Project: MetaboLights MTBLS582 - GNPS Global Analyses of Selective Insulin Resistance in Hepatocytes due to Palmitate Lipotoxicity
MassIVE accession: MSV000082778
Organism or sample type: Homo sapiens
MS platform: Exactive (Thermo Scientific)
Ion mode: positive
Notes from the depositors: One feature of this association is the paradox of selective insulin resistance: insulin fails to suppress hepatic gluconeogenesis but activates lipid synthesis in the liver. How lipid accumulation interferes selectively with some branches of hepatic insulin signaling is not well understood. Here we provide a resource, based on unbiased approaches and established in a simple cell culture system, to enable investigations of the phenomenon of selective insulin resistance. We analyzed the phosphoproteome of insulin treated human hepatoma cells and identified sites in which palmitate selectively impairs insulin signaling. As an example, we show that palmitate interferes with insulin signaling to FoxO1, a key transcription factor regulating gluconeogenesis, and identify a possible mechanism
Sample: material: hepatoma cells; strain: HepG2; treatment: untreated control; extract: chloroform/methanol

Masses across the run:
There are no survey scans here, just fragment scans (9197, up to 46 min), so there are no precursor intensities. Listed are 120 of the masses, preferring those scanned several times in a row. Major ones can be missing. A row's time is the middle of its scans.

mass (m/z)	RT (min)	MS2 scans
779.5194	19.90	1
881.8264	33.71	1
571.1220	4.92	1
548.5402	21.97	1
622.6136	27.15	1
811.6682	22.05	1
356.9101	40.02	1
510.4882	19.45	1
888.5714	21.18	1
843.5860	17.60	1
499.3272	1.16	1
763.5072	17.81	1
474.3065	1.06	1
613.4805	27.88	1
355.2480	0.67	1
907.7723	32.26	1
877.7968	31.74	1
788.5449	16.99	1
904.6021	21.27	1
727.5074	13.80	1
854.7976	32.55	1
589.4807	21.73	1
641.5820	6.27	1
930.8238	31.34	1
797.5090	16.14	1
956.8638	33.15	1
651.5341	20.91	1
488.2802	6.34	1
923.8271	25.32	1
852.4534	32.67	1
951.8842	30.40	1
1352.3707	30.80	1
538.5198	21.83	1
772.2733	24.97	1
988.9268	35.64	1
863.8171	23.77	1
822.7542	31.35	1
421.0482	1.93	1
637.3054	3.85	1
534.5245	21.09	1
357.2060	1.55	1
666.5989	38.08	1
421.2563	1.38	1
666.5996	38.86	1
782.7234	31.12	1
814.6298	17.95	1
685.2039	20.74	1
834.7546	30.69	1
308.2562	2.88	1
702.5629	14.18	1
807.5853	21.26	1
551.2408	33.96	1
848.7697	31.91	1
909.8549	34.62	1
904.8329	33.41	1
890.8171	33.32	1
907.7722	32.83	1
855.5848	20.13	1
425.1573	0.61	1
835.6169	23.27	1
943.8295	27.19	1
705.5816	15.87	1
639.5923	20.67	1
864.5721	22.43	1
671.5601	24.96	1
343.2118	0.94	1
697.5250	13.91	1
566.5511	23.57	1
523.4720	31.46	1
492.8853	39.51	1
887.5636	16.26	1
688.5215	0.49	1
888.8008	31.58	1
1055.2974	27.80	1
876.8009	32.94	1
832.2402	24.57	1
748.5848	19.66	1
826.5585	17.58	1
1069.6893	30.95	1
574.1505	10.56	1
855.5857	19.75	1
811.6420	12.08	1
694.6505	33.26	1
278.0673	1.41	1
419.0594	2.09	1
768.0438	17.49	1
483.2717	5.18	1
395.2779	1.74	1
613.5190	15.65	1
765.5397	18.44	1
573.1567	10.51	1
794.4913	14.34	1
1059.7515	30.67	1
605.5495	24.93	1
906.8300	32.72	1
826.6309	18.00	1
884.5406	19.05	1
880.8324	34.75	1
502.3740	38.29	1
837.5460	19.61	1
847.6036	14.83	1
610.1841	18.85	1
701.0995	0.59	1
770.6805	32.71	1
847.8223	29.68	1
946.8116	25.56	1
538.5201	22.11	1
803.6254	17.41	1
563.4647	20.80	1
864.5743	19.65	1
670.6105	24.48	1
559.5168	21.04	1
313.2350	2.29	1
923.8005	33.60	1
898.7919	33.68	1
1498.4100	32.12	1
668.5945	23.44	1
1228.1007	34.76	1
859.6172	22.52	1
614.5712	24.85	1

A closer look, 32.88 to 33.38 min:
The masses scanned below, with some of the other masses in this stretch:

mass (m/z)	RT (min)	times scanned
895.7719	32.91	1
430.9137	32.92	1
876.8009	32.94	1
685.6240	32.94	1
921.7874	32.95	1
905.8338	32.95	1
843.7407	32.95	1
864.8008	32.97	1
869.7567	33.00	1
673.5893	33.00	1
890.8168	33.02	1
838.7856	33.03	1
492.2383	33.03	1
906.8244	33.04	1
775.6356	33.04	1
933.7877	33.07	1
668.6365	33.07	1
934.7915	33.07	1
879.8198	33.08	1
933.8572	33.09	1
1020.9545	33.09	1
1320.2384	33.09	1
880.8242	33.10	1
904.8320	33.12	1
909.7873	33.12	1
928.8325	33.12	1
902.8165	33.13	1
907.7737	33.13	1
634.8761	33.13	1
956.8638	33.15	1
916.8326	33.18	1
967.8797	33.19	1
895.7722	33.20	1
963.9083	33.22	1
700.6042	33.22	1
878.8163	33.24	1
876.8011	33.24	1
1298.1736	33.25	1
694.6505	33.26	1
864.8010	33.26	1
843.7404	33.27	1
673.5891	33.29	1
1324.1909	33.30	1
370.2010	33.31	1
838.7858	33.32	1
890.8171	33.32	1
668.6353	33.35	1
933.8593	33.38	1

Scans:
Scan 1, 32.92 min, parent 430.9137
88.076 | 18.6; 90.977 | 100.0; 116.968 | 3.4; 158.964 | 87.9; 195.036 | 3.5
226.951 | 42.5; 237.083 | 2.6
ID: Reads as salt cluster ion. Estimated probability 0.84.

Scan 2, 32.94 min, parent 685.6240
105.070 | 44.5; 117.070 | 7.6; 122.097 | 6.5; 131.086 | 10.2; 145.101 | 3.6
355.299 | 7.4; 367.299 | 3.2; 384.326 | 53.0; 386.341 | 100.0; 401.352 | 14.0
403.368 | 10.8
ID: Best ion formula, uncertain: C44H81N2O3+.

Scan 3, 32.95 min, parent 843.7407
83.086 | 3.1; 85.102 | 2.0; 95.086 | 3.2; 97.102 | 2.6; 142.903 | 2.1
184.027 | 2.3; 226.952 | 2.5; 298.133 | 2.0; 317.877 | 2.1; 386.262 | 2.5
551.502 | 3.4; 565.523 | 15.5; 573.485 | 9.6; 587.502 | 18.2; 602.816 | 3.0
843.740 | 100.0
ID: C52H100NaO6+; most likely C52H100O6 as [M+Na]+. No structure assigned.

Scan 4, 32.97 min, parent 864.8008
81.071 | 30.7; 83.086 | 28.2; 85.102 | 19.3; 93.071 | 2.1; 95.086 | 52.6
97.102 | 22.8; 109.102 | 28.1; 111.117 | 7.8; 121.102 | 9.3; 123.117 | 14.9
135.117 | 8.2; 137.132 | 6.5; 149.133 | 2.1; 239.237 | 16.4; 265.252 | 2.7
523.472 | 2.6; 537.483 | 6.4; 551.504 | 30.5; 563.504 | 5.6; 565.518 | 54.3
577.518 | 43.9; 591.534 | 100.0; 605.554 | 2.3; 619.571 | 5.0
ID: Lipid: TG 51:1 (C54H102O6, [M+NH4]+). Only the total of carbons and double bonds is known.
Peaks:
m/z 81.071 C6H9+
m/z 83.086 C6H11+
m/z 85.102 C6H13+
m/z 95.086 C7H11+
m/z 97.102 C7H13+
m/z 109.102 C8H13+
m/z 111.117 C8H15+
m/z 121.102 C9H13+
m/z 123.117 C9H15+
m/z 135.117 C10H15+
m/z 137.132 C10H17+
m/z 239.237 C16H31O+
m/z 551.504 C35H67O4+
m/z 563.504 C36H67O4+

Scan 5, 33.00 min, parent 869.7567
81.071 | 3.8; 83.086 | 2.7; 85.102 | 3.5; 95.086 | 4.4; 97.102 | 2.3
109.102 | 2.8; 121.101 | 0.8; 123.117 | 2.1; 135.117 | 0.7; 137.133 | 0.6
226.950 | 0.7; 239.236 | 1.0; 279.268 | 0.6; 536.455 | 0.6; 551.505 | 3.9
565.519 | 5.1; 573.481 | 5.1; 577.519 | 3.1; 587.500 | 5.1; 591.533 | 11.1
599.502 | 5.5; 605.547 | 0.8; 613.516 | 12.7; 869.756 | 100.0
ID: Comes out with scan 4, and together they fit one molecule, C54H102O6, as [M+NH4]+ there and [M+Na]+ here. So this ion is probably C54H102NaO6+.
Peaks:
m/z 81.071 C6H9+
m/z 83.086 C6H11+
m/z 85.102 C6H13+
m/z 95.086 C7H11+
m/z 97.102 C7H13+
m/z 109.102 C8H13+
m/z 121.101 C9H13+
m/z 123.117 C9H15+
m/z 135.117 C10H15+
m/z 137.133 C10H17+
m/z 551.505 C35H67O4+
m/z 591.533 C36H72NaO4+
m/z 599.502 C37H68NaO4+
m/z 869.756 C54H102NaO6+ (precursor)

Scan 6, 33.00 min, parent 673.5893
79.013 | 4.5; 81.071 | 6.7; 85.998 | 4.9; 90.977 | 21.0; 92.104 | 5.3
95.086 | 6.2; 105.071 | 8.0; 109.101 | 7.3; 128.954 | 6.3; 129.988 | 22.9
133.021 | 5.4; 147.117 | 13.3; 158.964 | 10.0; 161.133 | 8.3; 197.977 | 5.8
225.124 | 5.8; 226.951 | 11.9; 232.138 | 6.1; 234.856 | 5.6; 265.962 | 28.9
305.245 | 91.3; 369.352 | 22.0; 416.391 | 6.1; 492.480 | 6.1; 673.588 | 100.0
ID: C45H78NaO2+; most likely C45H78O2 as [M+Na]+. No structure assigned. Estimated probability 0.89. Likely class: Steroids and steroid derivatives.
Peaks:
m/z 81.071 C6H9+
m/z 95.086 C7H11+
m/z 105.071 C8H9+
m/z 109.101 C8H13+
m/z 147.117 C11H15+
m/z 161.133 C12H17+
m/z 305.245 C18H34NaO2+
m/z 673.588 C45H78NaO2+ (precursor)

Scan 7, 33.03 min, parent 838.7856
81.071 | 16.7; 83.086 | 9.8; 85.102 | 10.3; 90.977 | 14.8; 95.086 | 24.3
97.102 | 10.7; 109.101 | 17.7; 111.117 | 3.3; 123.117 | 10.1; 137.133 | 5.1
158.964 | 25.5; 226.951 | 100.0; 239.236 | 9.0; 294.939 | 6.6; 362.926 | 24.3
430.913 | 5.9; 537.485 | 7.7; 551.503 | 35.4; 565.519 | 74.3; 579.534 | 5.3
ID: Comes out with scan 3, and the two masses fit one molecule, C52H100O6, as [M+Na]+ there and [M+NH4]+ here. [M+NH4]+ of TG 49:0, C52H100O6 (rule-based lipid annotation).
Peaks:
m/z 81.071 C6H9+
m/z 83.086 C6H11+
m/z 85.102 C6H13+
m/z 95.086 C7H11+
m/z 97.102 C7H13+
m/z 109.101 C8H13+
m/z 123.117 C9H15+
m/z 137.133 C10H17+

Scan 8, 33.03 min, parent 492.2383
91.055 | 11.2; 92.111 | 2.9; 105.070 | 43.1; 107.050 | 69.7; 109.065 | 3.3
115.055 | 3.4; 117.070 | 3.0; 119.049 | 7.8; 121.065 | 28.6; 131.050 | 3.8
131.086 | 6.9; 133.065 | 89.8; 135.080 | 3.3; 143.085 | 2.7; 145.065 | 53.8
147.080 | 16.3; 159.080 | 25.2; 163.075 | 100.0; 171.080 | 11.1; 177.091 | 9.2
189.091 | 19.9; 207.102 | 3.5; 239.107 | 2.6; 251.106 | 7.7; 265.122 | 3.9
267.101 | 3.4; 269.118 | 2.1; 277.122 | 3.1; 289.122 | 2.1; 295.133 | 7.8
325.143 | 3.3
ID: C29H34NO6+; most likely C29H30O6 as [M+NH4]+. No structure assigned. Estimated probability 0.99. Likely class: Benzene and substituted derivatives.
Candidates for C29H30O6 [M+NH4]+, with the chance of each:
c1ccc(OCC2CO2)c(Cc2cccc(Cc3ccccc3OCC3CO3)c2OCC2CO2)c1 0.09
CC(c1ccc(OCC2CO2)cc1)(c1ccc(OCC2CO2)cc1)c1ccc(OCC2CO2)cc1 0.06
c1cc(OCC2CO2)ccc1Cc1ccc(Cc2ccc(OCC3CO3)cc2)c(OCC2CO2)c1 0.04
not listed 0.81
Peaks:
m/z 91.055 C7H7+
m/z 105.070 C8H9+
m/z 107.050 C7H7O+
m/z 119.049 C8H7O+
m/z 121.065 C8H9O+
m/z 131.086 C10H11+
m/z 133.065 C9H9O+
m/z 145.065 C10H9O+
m/z 147.080 C10H11O+
m/z 159.080 C11H11O+
m/z 163.075 C10H11O2+
m/z 171.080 C12H11O+
m/z 177.091 C11H13O2+
m/z 189.091 C12H13O2+

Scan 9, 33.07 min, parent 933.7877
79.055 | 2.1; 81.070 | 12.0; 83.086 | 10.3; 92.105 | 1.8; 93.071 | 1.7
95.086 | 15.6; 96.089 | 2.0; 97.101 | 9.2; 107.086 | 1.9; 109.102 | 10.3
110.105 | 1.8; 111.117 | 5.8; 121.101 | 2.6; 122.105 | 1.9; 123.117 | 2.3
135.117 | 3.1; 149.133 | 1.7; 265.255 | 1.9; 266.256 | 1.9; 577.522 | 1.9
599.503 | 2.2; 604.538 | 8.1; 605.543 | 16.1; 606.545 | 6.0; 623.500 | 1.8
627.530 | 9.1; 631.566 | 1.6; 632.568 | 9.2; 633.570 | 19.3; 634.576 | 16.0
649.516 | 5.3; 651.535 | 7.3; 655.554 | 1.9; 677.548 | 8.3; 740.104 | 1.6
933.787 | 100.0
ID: Best ion formula, uncertain: C59H106NaO6+.

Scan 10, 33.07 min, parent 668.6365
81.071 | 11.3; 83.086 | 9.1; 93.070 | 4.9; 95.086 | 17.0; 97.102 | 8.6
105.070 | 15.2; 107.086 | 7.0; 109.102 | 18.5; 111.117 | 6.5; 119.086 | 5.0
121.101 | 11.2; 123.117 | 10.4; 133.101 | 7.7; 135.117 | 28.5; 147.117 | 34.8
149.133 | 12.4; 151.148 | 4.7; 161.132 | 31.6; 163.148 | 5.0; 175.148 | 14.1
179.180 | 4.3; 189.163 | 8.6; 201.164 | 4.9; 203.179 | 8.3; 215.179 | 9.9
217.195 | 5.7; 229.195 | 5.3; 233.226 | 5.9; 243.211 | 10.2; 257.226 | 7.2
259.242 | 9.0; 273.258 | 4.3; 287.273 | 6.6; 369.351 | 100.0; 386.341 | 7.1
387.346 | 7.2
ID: Elutes with scan 6, and together they fit one molecule, C45H78O2, as [M+Na]+ there and [M+NH4]+ here. cholesteryl ester; CE 18:1; C45H78O2; [M+NH4]+.
Peaks:
m/z 81.071 C6H9+
m/z 83.086 C6H11+
m/z 93.070 C7H9+
m/z 95.086 C7H11+
m/z 97.102 C7H13+
m/z 105.070 C8H9+
m/z 107.086 C8H11+
m/z 109.102 C8H13+
m/z 111.117 C8H15+
m/z 119.086 C9H11+
m/z 121.101 C9H13+
m/z 123.117 C9H15+
m/z 133.101 C10H13+
m/z 135.117 C10H15+
m/z 147.117 C11H15+
m/z 149.133 C11H17+
m/z 161.132 C12H17+
m/z 163.148 C12H19+
m/z 175.148 C13H19+
m/z 179.180 C13H23+
m/z 201.164 C15H21+
m/z 215.179 C16H23+
m/z 217.195 C16H25+
m/z 229.195 C17H25+
m/z 233.226 C17H29+
m/z 243.211 C18H27+
m/z 259.242 C19H31+
m/z 273.258 C20H33+
m/z 287.273 C21H35+

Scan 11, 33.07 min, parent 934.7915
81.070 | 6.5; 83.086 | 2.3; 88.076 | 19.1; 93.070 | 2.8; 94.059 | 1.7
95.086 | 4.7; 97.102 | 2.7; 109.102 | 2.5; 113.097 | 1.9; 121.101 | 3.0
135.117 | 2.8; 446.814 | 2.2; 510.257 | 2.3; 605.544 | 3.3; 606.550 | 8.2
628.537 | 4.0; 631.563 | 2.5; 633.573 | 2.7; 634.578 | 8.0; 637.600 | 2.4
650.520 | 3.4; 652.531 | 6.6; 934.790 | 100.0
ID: Low-mass fragments fit 135.117 C10H15+, 121.101 C9H13+, 113.097 C7H13O+, 109.102 C8H13+, 97.102 C7H13+, 95.086 C7H11+, 93.070 C7H9+, 88.076 C4H10NO+, 83.086 C6H11+, 81.070 C6H9+. Formula: undetermined. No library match.

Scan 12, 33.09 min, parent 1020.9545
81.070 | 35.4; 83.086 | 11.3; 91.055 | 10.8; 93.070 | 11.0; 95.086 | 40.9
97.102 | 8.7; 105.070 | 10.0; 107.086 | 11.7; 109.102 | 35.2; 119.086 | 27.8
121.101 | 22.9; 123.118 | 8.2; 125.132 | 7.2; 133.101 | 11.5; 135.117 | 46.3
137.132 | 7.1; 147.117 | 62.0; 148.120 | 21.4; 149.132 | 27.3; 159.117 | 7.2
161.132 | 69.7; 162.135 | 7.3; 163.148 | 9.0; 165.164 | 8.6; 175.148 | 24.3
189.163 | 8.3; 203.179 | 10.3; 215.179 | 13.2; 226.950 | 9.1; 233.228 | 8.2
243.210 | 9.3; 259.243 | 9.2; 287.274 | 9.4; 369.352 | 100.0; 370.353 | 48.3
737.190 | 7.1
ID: Low-mass fragments fit 147.117 C11H15+, 135.117 C10H15+, 123.118 C9H15+, 121.101 C9H13+, 119.086 C9H11+, 109.102 C8H13+, 107.086 C8H11+, 105.070 C8H9+, 97.102 C7H13+, 95.086 C7H11+, 93.070 C7H9+, 91.055 C7H7+, 83.086 C6H11+, 81.070 C6H9+. Formula: undetermined. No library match.

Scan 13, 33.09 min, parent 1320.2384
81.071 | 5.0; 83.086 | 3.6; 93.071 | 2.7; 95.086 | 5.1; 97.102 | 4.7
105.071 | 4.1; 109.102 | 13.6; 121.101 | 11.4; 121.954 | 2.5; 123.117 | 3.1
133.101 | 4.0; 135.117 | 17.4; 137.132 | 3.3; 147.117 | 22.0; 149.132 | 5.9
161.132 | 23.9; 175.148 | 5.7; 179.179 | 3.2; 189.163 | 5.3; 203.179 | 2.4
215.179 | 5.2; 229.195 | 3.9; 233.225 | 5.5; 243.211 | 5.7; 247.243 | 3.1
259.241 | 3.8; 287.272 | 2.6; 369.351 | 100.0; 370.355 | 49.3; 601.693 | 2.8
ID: Low-mass fragments fit 121.101 C9H13+, 109.102 C8H13+, 95.086 C7H11+, 81.071 C6H9+. Formula: undetermined. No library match.

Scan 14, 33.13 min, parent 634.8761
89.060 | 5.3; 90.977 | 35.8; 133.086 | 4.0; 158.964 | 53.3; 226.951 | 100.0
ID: Reads as salt cluster ion. Estimated probability 0.80.

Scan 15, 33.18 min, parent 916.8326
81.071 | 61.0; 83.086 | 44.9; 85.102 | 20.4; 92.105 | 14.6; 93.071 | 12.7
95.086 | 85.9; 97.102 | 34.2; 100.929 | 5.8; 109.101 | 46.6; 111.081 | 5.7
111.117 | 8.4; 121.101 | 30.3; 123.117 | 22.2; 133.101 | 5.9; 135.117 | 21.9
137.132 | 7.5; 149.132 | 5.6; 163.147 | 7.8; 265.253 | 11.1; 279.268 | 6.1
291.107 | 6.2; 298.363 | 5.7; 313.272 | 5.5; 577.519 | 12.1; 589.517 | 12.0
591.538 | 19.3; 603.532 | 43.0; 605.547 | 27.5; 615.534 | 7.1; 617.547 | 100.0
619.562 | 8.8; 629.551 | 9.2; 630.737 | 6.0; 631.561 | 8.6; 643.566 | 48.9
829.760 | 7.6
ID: Ion formula C58H110NO6+; adduct and structure open. Estimated probability 0.99. Likely class: Glycerolipids.
Peaks:
m/z 81.071 C6H9+
m/z 83.086 C6H11+
m/z 85.102 C6H13+
m/z 93.071 C7H9+
m/z 95.086 C7H11+
m/z 97.102 C7H13+
m/z 109.101 C8H13+
m/z 111.081 C7H11O+
m/z 111.117 C8H15+
m/z 121.101 C9H13+
m/z 123.117 C9H15+
m/z 133.101 C10H13+
m/z 135.117 C10H15+
m/z 137.132 C10H17+
m/z 149.132 C11H17+
m/z 591.538 C38H71O4+
m/z 629.551 C41H73O4+
m/z 643.566 C42H75O4+

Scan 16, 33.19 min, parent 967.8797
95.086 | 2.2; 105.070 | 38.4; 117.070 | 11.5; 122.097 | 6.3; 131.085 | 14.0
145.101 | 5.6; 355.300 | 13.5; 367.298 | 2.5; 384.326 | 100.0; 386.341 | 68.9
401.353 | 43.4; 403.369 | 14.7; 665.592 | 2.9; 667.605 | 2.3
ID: Low-mass fragments fit 145.101 C11H13+, 122.097 C8H12N+, 117.070 C9H9+, 105.070 C8H9+. Formula: undetermined. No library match.

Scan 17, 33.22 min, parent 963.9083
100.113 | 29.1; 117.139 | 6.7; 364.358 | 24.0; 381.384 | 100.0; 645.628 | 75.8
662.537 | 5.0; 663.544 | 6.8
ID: Low-mass fragments fit 117.139 C6H17N2+, 100.113 C6H14N+. Formula: undetermined. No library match.

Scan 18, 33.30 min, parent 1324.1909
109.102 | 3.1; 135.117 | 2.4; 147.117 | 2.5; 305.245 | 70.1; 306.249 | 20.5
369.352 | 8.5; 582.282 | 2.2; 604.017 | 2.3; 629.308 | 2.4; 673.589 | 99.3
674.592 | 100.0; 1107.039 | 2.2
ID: Best ion formula, uncertain: C90H156NaO4+. Much of the strong signal is not assigned to this ion.

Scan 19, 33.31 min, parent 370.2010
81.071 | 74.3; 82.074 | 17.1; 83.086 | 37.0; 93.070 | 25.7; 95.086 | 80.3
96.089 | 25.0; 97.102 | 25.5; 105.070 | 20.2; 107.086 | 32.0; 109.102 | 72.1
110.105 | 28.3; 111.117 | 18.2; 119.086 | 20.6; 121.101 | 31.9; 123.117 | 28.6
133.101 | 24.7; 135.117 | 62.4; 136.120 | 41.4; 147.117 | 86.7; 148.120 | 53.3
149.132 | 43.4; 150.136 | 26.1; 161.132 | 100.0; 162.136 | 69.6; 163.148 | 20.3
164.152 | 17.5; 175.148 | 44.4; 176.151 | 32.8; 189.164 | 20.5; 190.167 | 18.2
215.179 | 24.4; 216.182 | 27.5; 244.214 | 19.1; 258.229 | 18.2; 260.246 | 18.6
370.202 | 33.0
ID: Low-mass fragments fit 135.117 C10H15+, 133.101 C10H13+, 123.117 C9H15+, 121.101 C9H13+, 119.086 C9H11+, 111.117 C8H15+, 109.102 C8H13+, 107.086 C8H11+, 105.070 C8H9+, 97.102 C7H13+, 95.086 C7H11+, 93.070 C7H9+, 83.086 C6H11+, 81.071 C6H9+. Formula: undetermined. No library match.

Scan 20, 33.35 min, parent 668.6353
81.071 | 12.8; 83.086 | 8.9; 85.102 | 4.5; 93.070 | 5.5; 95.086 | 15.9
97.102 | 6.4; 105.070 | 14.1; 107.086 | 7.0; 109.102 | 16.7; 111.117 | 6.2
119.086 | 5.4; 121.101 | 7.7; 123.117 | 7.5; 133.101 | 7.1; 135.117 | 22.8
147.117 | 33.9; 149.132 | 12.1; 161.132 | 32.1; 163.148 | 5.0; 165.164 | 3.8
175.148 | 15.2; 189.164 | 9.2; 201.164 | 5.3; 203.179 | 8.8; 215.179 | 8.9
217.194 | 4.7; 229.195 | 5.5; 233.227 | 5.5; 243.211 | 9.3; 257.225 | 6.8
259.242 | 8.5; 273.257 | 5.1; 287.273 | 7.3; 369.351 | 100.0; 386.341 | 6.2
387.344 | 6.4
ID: Lipid: CE 18:1 (C45H78O2, [M+NH4]+).
Peaks:
m/z 81.071 C6H9+
m/z 83.086 C6H11+
m/z 85.102 C6H13+
m/z 93.070 C7H9+
m/z 95.086 C7H11+
m/z 97.102 C7H13+
m/z 105.070 C8H9+
m/z 107.086 C8H11+
m/z 109.102 C8H13+
m/z 111.117 C8H15+
m/z 119.086 C9H11+
m/z 121.101 C9H13+
m/z 123.117 C9H15+
m/z 133.101 C10H13+
m/z 135.117 C10H15+
m/z 147.117 C11H15+
m/z 149.132 C11H17+
m/z 161.132 C12H17+
m/z 163.148 C12H19+
m/z 175.148 C13H19+
m/z 189.164 C14H21+
m/z 201.164 C15H21+
m/z 215.179 C16H23+
m/z 229.195 C17H25+
m/z 233.227 C17H29+
m/z 243.211 C18H27+

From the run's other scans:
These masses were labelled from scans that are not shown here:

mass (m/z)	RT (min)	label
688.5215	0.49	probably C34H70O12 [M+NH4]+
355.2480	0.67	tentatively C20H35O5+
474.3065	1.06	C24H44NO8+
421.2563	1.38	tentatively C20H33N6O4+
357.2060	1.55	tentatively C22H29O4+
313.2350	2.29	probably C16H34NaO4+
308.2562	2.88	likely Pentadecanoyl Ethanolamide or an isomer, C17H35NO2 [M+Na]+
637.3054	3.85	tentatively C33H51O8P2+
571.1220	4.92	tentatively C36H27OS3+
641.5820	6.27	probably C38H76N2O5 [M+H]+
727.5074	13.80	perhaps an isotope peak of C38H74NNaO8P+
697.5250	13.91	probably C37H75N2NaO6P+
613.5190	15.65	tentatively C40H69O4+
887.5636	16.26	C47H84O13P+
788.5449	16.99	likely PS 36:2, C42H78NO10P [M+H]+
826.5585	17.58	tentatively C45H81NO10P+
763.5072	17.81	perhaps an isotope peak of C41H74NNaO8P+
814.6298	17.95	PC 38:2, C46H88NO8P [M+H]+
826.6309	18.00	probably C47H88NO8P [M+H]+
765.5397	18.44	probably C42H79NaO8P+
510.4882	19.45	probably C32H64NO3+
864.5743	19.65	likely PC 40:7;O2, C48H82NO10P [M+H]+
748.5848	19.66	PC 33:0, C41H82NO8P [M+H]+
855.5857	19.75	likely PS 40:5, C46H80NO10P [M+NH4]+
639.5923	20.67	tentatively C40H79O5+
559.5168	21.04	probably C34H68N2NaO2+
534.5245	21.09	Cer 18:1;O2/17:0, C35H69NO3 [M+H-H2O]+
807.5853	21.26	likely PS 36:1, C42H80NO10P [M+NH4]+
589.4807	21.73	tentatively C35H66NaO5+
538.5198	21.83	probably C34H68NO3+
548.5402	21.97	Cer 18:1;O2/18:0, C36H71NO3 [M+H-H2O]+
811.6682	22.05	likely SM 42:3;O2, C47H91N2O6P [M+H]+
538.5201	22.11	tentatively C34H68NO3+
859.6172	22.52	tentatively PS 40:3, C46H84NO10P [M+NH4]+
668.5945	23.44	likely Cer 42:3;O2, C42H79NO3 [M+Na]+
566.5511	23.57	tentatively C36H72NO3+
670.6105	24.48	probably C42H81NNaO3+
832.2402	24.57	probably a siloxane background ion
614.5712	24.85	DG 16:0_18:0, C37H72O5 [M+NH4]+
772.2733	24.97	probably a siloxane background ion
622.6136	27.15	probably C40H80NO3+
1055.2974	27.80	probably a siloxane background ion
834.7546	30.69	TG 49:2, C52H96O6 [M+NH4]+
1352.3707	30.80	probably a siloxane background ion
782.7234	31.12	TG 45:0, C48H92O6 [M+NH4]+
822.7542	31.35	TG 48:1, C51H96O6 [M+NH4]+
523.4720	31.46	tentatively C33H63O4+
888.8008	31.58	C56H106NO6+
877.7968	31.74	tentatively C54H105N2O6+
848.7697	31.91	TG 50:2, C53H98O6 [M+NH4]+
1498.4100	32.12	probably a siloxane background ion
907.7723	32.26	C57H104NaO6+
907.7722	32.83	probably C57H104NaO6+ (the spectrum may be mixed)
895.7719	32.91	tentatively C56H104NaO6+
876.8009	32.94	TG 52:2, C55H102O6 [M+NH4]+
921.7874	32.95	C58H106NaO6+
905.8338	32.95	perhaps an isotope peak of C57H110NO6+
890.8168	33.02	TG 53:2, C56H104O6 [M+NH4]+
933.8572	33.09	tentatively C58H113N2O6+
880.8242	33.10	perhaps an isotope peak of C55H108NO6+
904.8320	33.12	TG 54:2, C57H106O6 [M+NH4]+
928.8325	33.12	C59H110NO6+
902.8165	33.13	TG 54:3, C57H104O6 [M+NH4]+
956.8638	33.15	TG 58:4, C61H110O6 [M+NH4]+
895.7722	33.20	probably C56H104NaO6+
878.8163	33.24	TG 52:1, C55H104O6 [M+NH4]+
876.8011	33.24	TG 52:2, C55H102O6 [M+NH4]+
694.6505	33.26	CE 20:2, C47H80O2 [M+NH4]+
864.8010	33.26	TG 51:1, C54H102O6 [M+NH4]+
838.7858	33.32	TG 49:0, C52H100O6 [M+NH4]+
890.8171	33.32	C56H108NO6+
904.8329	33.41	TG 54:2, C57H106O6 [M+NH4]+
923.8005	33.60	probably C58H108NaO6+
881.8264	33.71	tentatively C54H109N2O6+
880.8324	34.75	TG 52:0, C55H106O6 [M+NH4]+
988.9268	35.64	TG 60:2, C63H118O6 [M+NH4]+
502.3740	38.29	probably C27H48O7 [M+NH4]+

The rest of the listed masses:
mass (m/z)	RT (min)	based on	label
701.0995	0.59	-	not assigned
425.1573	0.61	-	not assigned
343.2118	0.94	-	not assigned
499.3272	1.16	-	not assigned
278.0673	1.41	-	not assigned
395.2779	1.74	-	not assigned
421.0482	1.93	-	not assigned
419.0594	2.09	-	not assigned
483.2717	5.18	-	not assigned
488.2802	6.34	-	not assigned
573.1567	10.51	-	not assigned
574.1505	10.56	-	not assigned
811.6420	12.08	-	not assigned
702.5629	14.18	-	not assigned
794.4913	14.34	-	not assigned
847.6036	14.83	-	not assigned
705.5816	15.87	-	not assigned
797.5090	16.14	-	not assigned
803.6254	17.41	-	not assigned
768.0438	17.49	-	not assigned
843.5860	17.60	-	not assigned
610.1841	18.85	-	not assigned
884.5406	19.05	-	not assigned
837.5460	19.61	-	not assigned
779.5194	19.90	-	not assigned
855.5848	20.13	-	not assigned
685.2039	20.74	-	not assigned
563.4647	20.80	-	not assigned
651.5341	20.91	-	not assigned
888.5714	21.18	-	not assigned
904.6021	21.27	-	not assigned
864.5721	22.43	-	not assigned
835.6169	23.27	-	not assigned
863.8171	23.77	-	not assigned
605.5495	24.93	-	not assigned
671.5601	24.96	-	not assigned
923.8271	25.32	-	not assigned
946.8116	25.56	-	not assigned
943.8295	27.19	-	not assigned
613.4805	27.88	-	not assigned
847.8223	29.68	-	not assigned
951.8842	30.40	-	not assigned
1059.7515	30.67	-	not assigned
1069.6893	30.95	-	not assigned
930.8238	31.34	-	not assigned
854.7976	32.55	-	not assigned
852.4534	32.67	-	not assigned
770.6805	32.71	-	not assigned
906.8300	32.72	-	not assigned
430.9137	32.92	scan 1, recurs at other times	probably a salt cluster ion (perhaps background, or a peak's tail)
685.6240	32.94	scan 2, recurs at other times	tentatively C44H81N2O3+ (perhaps background, or a peak's tail)
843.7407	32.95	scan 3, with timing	probably [M+Na]+ of the molecule that gives 838.7856 (TG 49:0)
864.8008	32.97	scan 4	TG 51:1, C54H102O6 [M+NH4]+
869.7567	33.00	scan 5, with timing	probably [M+Na]+ of the molecule that gives 864.8008 (TG 51:1)
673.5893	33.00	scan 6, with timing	probably [M+Na]+ of the molecule that gives 668.6365 (CE 18:1)
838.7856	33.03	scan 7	TG 49:0, C52H100O6 [M+NH4]+
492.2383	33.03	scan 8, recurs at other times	probably C29H30O6 [M+NH4]+ (perhaps background, or a peak's tail)
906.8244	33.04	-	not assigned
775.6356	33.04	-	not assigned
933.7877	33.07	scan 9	tentatively C59H106NaO6+
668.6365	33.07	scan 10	CE 18:1, C45H78O2 [M+NH4]+
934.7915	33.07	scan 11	not assigned
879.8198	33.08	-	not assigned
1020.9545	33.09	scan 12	not assigned
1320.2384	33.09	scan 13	not assigned
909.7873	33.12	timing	probably [M+Na]+ of the molecule that gives 904.8320 (TG 54:2)
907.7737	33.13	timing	probably [M+Na]+ of the molecule that gives 902.8165 (TG 54:3)
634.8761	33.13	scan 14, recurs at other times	probably a salt cluster ion (perhaps background, or a peak's tail)
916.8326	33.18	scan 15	C58H110NO6+
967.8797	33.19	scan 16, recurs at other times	not assigned (perhaps background, or a peak's tail)
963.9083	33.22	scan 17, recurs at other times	not assigned (perhaps background, or a peak's tail)
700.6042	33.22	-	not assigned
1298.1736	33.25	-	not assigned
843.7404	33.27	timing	probably [M+Na]+ of the molecule that gives 838.7858 (TG 49:0)
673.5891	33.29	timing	probably [M+Na]+ of the molecule that gives 668.6353 (CE 18:1)
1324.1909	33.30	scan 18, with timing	probably [2M+Na]+ of the molecule that gives 668.6353 (CE 18:1)
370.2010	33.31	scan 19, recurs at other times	not assigned (perhaps background, or a peak's tail)
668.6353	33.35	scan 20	CE 18:1, C45H78O2 [M+NH4]+
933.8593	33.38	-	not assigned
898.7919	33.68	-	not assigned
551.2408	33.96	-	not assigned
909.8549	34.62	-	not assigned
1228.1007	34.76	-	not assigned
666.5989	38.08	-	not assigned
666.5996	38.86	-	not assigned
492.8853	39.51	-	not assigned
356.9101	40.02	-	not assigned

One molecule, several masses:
- At 32.97 min, 2 masses probably come from one molecule, TG 51:1 (C54H102O6): 864.8008 [M+NH4]+ and 869.7567 [M+Na]+.
- At 33.03 min, 2 masses probably come from one molecule, TG 49:0 (C52H100O6): 838.7856 [M+NH4]+ and 843.7407 [M+Na]+.
- At 33.07 min, 2 masses probably come from one molecule, CE 18:1 (C45H78O2): 668.6365 [M+NH4]+ and 673.5893 [M+Na]+.
- At 33.12 min, 2 masses probably come from one molecule, TG 54:2 (C57H106O6): 904.8320 [M+NH4]+ and 909.7873 [M+Na]+.
- At 33.13 min, 2 masses probably come from one molecule, TG 54:3 (C57H104O6): 902.8165 [M+NH4]+ and 907.7737 [M+Na]+.
- At 33.32 min, 2 masses probably come from one molecule, TG 49:0 (C52H100O6): 838.7858 [M+NH4]+ and 843.7404 [M+Na]+.
- At 33.35 min, 3 masses probably come from one molecule, CE 18:1 (C45H78O2): 668.6353 [M+NH4]+, 673.5891 [M+Na]+ and 1324.1909 [2M+Na]+.